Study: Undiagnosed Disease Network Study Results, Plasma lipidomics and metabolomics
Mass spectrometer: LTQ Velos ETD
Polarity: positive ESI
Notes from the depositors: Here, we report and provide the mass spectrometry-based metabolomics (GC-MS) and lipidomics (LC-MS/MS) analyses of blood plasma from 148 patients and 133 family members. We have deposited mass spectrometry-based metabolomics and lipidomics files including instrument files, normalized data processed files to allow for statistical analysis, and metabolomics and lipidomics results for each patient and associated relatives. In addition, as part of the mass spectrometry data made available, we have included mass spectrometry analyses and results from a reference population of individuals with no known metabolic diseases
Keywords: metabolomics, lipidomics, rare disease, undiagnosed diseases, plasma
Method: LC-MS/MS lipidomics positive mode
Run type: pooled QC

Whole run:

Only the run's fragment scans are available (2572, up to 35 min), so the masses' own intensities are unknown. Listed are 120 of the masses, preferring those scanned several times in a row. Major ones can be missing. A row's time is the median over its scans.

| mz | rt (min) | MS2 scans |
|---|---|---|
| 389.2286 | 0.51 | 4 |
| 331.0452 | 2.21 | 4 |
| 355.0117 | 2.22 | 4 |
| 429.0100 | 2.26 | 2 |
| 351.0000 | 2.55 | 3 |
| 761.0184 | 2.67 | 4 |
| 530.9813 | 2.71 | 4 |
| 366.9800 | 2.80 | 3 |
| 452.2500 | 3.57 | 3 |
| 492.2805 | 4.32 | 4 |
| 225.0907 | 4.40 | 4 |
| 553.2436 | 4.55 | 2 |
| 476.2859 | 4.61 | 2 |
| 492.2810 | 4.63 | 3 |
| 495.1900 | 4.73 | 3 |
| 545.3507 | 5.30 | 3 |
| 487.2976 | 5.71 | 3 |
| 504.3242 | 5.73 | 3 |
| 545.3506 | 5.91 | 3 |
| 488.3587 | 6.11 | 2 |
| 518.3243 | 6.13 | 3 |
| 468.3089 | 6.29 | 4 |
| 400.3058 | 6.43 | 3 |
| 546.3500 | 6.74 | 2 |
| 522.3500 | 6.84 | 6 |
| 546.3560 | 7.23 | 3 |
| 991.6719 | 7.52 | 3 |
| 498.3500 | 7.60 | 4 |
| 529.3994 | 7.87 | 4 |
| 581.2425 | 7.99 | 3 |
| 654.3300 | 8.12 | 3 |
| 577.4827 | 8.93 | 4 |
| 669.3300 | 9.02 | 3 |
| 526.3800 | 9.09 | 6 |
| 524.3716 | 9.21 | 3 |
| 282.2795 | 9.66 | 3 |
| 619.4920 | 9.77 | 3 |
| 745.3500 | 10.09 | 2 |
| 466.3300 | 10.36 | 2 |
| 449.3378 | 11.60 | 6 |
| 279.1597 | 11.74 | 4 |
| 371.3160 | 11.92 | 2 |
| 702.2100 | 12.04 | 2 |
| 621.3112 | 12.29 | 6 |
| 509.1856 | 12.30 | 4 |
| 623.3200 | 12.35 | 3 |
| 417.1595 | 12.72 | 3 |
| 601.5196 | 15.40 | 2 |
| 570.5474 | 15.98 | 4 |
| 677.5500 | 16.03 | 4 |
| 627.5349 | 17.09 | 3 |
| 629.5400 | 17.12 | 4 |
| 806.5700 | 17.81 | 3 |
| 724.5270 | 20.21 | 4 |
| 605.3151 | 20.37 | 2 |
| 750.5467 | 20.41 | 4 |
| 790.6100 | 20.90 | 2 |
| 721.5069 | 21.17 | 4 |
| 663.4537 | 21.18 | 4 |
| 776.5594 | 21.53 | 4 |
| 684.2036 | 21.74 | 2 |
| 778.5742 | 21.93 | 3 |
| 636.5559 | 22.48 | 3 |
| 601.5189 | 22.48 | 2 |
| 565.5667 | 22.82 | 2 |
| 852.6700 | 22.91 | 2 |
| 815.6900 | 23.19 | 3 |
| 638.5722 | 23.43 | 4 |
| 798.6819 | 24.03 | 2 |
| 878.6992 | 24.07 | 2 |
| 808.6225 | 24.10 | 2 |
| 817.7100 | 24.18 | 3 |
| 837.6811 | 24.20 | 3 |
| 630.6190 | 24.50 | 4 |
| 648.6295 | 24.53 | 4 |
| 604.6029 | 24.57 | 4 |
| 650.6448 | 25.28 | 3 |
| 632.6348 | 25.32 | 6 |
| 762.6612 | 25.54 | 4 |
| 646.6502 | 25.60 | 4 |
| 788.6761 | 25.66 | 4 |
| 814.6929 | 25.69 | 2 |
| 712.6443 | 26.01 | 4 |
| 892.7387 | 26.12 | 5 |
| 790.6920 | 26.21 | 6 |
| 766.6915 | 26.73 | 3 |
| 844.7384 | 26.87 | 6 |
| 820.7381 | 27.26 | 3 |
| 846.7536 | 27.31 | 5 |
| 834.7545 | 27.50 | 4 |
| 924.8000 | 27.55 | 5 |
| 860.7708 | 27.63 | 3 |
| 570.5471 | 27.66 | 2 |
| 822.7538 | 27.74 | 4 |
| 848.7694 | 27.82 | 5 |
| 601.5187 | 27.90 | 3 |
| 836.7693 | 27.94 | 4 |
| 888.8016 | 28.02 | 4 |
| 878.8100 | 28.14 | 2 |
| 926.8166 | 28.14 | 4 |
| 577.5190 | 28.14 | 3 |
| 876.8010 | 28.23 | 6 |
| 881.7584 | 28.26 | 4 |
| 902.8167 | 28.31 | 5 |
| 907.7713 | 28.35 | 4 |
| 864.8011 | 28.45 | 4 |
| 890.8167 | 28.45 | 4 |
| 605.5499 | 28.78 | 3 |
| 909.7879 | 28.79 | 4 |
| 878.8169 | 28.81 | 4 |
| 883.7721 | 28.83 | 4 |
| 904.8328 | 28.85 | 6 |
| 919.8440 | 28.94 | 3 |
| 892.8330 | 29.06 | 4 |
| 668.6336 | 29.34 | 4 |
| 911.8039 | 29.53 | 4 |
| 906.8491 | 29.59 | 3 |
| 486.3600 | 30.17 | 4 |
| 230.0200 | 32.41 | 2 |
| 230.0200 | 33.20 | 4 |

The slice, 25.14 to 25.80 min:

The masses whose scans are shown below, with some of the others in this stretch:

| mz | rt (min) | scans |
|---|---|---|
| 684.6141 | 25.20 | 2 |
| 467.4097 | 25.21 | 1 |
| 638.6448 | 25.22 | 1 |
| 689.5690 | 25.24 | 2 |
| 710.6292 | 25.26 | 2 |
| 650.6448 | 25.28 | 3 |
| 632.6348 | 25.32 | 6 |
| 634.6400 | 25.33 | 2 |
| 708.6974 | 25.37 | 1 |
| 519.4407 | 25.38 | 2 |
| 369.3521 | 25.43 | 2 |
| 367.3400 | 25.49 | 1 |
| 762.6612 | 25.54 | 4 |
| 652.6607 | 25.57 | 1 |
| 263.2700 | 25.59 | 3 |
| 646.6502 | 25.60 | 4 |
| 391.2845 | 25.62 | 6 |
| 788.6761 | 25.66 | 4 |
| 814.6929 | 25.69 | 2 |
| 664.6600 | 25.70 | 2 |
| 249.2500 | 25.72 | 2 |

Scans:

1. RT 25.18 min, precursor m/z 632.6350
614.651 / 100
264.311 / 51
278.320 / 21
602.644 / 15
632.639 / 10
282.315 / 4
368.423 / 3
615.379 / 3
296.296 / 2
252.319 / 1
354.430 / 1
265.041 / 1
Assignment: Ion formula probably C42H82NO2+. A better scan would help confirm this. Much of the strong signal is not assigned to this ion.

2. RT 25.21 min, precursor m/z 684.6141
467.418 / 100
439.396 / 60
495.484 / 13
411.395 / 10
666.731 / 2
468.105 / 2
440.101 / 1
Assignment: Composition C41H82NO6+; not identified further. A better scan would help confirm this.

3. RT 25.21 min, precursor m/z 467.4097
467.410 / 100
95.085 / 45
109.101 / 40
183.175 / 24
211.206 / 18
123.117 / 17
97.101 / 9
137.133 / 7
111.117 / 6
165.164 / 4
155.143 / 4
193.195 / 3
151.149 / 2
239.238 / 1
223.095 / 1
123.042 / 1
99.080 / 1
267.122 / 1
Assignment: Ion formula probably C29H55O4+. Class: Glycerolipids.
Assigned peaks:
  95.085 C7H11+
  97.101 C7H13+
  109.101 C8H13+
  111.117 C8H15+
  123.117 C9H15+
  137.133 C10H17+
  155.143 C10H19O+
  165.164 C12H21+
  183.175 C12H23O+
  193.195 C14H25+
  211.206 C14H27O+
  467.410 C29H55O4+ (precursor)

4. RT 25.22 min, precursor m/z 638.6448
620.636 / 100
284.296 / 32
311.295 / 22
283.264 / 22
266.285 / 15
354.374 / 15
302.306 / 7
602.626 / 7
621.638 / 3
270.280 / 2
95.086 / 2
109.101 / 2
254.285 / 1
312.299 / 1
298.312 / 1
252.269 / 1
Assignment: Likely the lipid Cer 41:0;O2 (C41H83NO3, [M+H]+).
Assigned peaks:
  266.285 C18H36N+
  283.264 C18H35O2+
  284.296 C18H38NO+
  302.306 C18H40NO2+
  311.295 C20H39O2+
  354.374 C23H48NO+
  602.626 C41H80NO+ (2 H2O lost)
  620.636 C41H82NO2+ (H2O lost)

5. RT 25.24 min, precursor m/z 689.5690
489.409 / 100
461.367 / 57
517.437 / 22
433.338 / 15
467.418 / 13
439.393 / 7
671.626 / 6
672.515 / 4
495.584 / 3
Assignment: Composition C41H78NaO6+; not identified further. A better scan would help confirm this.

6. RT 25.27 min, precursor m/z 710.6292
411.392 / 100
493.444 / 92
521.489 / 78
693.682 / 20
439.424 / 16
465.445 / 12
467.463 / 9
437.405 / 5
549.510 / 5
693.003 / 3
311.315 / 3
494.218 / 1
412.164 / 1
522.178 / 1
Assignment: Composition C43H84NO6+; not identified further. A better scan would help confirm this.

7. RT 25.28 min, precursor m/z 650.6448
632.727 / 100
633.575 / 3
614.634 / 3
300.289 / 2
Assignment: Ion formula probably C42H84NO3+. Much of the strong signal is not assigned to this ion.

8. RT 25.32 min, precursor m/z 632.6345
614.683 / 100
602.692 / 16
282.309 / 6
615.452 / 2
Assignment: Reads as inorganic or metal-containing ion.

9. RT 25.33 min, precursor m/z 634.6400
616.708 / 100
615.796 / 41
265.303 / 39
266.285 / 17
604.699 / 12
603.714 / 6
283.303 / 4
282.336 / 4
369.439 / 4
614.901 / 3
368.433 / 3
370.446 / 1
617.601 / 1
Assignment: Ion formula probably C42H82NO2+. The selected precursor is its M+2 isotope peak.

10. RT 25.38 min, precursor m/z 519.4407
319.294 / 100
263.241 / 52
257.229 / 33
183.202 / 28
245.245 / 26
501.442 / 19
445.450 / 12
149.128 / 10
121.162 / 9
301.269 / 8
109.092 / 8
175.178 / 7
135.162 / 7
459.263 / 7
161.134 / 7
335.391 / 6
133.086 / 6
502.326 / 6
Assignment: Ion formula probably C33H59O4+. A better scan would help confirm this.

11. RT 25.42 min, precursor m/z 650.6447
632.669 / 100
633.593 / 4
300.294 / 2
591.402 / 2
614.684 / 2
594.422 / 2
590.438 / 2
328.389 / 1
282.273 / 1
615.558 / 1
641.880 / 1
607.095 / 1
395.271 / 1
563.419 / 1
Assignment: Ion formula probably C42H84NO3+. Much of the strong signal is not assigned to this ion.

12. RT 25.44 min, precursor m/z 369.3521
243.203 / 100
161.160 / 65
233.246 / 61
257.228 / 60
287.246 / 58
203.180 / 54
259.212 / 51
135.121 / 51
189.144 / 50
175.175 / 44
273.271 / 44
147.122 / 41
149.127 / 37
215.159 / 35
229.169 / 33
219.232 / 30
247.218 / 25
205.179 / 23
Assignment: Composition C27H45+; not identified further. A better scan would help confirm this. Much of the strong signal is not assigned to this ion.

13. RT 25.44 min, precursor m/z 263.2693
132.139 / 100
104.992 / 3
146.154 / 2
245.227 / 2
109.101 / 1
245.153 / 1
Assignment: Ion formula probably C14H35N2O2+.
Assigned peaks:
  132.139 C7H18NO+

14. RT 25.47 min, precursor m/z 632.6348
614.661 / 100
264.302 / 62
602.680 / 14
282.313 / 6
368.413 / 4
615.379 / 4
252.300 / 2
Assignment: Ion formula probably C42H82NO2+. A better scan would help confirm this. Much of the strong signal is not assigned to this ion.

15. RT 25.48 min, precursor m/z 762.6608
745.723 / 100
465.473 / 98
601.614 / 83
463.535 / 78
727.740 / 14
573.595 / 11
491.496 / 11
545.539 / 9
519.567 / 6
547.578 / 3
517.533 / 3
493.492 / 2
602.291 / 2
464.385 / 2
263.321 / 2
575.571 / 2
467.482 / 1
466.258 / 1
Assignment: Composition C47H88NO6+; not identified further. A better scan would help confirm this.

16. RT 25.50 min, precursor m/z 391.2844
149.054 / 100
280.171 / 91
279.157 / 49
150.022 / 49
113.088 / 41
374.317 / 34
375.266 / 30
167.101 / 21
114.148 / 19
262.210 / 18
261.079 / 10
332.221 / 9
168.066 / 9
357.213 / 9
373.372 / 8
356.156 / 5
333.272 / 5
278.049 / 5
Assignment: Ion formula probably C24H39O4+. Much of the strong signal is not assigned to this ion.

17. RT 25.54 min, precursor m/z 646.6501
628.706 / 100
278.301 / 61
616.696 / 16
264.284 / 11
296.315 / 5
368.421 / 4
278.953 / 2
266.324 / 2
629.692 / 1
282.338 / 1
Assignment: Composition C43H84NO2+; not identified further. A better scan would help confirm this. Much of the strong signal is not assigned to this ion.

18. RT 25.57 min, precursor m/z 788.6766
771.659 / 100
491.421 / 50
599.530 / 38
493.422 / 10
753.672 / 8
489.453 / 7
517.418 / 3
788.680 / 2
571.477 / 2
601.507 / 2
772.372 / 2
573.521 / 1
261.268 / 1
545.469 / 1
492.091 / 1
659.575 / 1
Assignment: Composition C49H90NO6+; not identified further.

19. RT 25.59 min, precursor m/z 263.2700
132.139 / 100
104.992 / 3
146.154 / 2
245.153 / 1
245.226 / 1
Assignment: Ion formula probably C14H35N2O2+.
Assigned peaks:
  132.139 C7H18NO+

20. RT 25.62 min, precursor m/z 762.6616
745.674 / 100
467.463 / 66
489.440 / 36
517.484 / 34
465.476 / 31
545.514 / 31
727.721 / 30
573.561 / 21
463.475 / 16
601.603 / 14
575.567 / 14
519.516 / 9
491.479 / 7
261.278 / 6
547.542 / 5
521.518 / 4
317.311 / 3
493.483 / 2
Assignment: Composition C47H88NO6+; not identified further. A better scan would help confirm this.
Assigned peaks:
  467.463 C34H59+
  517.484 C31H65O5+
  519.516 C35H67O2+
  545.514 C33H69O5+
  573.561 C39H73O2+

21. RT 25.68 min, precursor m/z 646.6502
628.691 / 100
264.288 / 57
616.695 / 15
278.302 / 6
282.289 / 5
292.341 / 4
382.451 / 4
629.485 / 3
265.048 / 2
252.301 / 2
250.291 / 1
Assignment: Composition C43H84NO2+; not identified further. A better scan would help confirm this. Much of the strong signal is not assigned to this ion.

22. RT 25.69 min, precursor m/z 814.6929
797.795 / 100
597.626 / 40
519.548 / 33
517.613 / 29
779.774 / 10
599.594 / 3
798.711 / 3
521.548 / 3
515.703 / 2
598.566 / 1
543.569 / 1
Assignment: Ion formula probably C51H92NO6+.

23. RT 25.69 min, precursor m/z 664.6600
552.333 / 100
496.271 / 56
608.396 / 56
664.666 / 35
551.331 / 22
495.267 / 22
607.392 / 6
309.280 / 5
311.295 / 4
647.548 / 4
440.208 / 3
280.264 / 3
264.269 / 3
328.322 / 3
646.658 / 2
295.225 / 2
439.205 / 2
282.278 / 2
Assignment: Ion formula probably C43H86NO3+. Much of the strong signal is not assigned to this ion.

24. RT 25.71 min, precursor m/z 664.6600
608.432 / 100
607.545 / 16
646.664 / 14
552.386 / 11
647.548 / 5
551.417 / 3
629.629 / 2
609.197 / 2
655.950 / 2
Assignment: Ion formula probably C43H86NO3+. A better scan would help confirm this. Much of the strong signal is not assigned to this ion.

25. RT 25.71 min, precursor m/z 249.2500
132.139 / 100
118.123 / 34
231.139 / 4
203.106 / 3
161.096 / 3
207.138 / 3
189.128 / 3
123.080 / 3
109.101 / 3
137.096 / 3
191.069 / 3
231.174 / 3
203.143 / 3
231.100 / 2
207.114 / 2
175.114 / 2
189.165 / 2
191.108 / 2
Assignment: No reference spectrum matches. No formula scored well.

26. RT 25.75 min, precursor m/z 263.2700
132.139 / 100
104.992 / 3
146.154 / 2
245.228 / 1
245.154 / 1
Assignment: Ion formula probably C14H35N2O2+.
Assigned peaks:
  132.139 C7H18NO+

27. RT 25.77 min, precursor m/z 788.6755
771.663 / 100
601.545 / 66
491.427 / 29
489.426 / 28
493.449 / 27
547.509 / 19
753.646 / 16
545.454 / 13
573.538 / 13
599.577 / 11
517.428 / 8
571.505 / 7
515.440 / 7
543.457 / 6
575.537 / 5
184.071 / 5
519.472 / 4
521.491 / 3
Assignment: Ion formula probably C49H90NO6+.

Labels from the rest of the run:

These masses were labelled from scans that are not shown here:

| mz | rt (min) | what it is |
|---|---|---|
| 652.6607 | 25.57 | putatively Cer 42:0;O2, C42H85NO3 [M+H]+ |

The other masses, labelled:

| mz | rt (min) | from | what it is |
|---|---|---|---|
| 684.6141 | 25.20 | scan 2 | probably C41H82NO6+ |
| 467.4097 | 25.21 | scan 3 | tentatively C29H55O4+ |
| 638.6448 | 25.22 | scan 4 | likely Cer 41:0;O2, C41H83NO3 [M+H]+ |
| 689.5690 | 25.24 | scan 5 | probably C41H78NaO6+ |
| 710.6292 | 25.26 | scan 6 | probably C43H84NO6+ |
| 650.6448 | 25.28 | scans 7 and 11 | tentatively C42H84NO3+ (the spectrum may be mixed) |
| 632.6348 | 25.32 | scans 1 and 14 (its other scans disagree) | tentatively C42H82NO2+ (the spectrum may be mixed) |
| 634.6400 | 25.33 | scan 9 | perhaps an isotope peak of C42H82NO2+ |
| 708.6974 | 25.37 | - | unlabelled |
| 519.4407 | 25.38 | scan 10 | tentatively C33H59O4+ |
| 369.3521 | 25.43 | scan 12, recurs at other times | probably C27H45+ (the spectrum may be mixed) (perhaps background, or a peak's tail) |
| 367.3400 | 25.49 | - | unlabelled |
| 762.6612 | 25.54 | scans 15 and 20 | probably C47H88NO6+ |
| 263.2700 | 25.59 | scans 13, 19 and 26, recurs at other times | tentatively C14H35N2O2+ (perhaps background, or a peak's tail) |
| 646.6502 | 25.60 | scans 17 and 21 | probably C43H84NO2+ (the spectrum may be mixed) |
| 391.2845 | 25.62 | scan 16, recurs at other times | tentatively C24H39O4+ (the spectrum may be mixed) (perhaps background, or a peak's tail) |
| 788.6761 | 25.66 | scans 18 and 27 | probably C49H90NO6+ |
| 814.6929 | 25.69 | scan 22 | tentatively C51H92NO6+ |
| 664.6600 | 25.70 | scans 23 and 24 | tentatively C43H86NO3+ (the spectrum may be mixed) |
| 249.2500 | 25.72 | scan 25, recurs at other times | unlabelled (perhaps background, or a peak's tail) |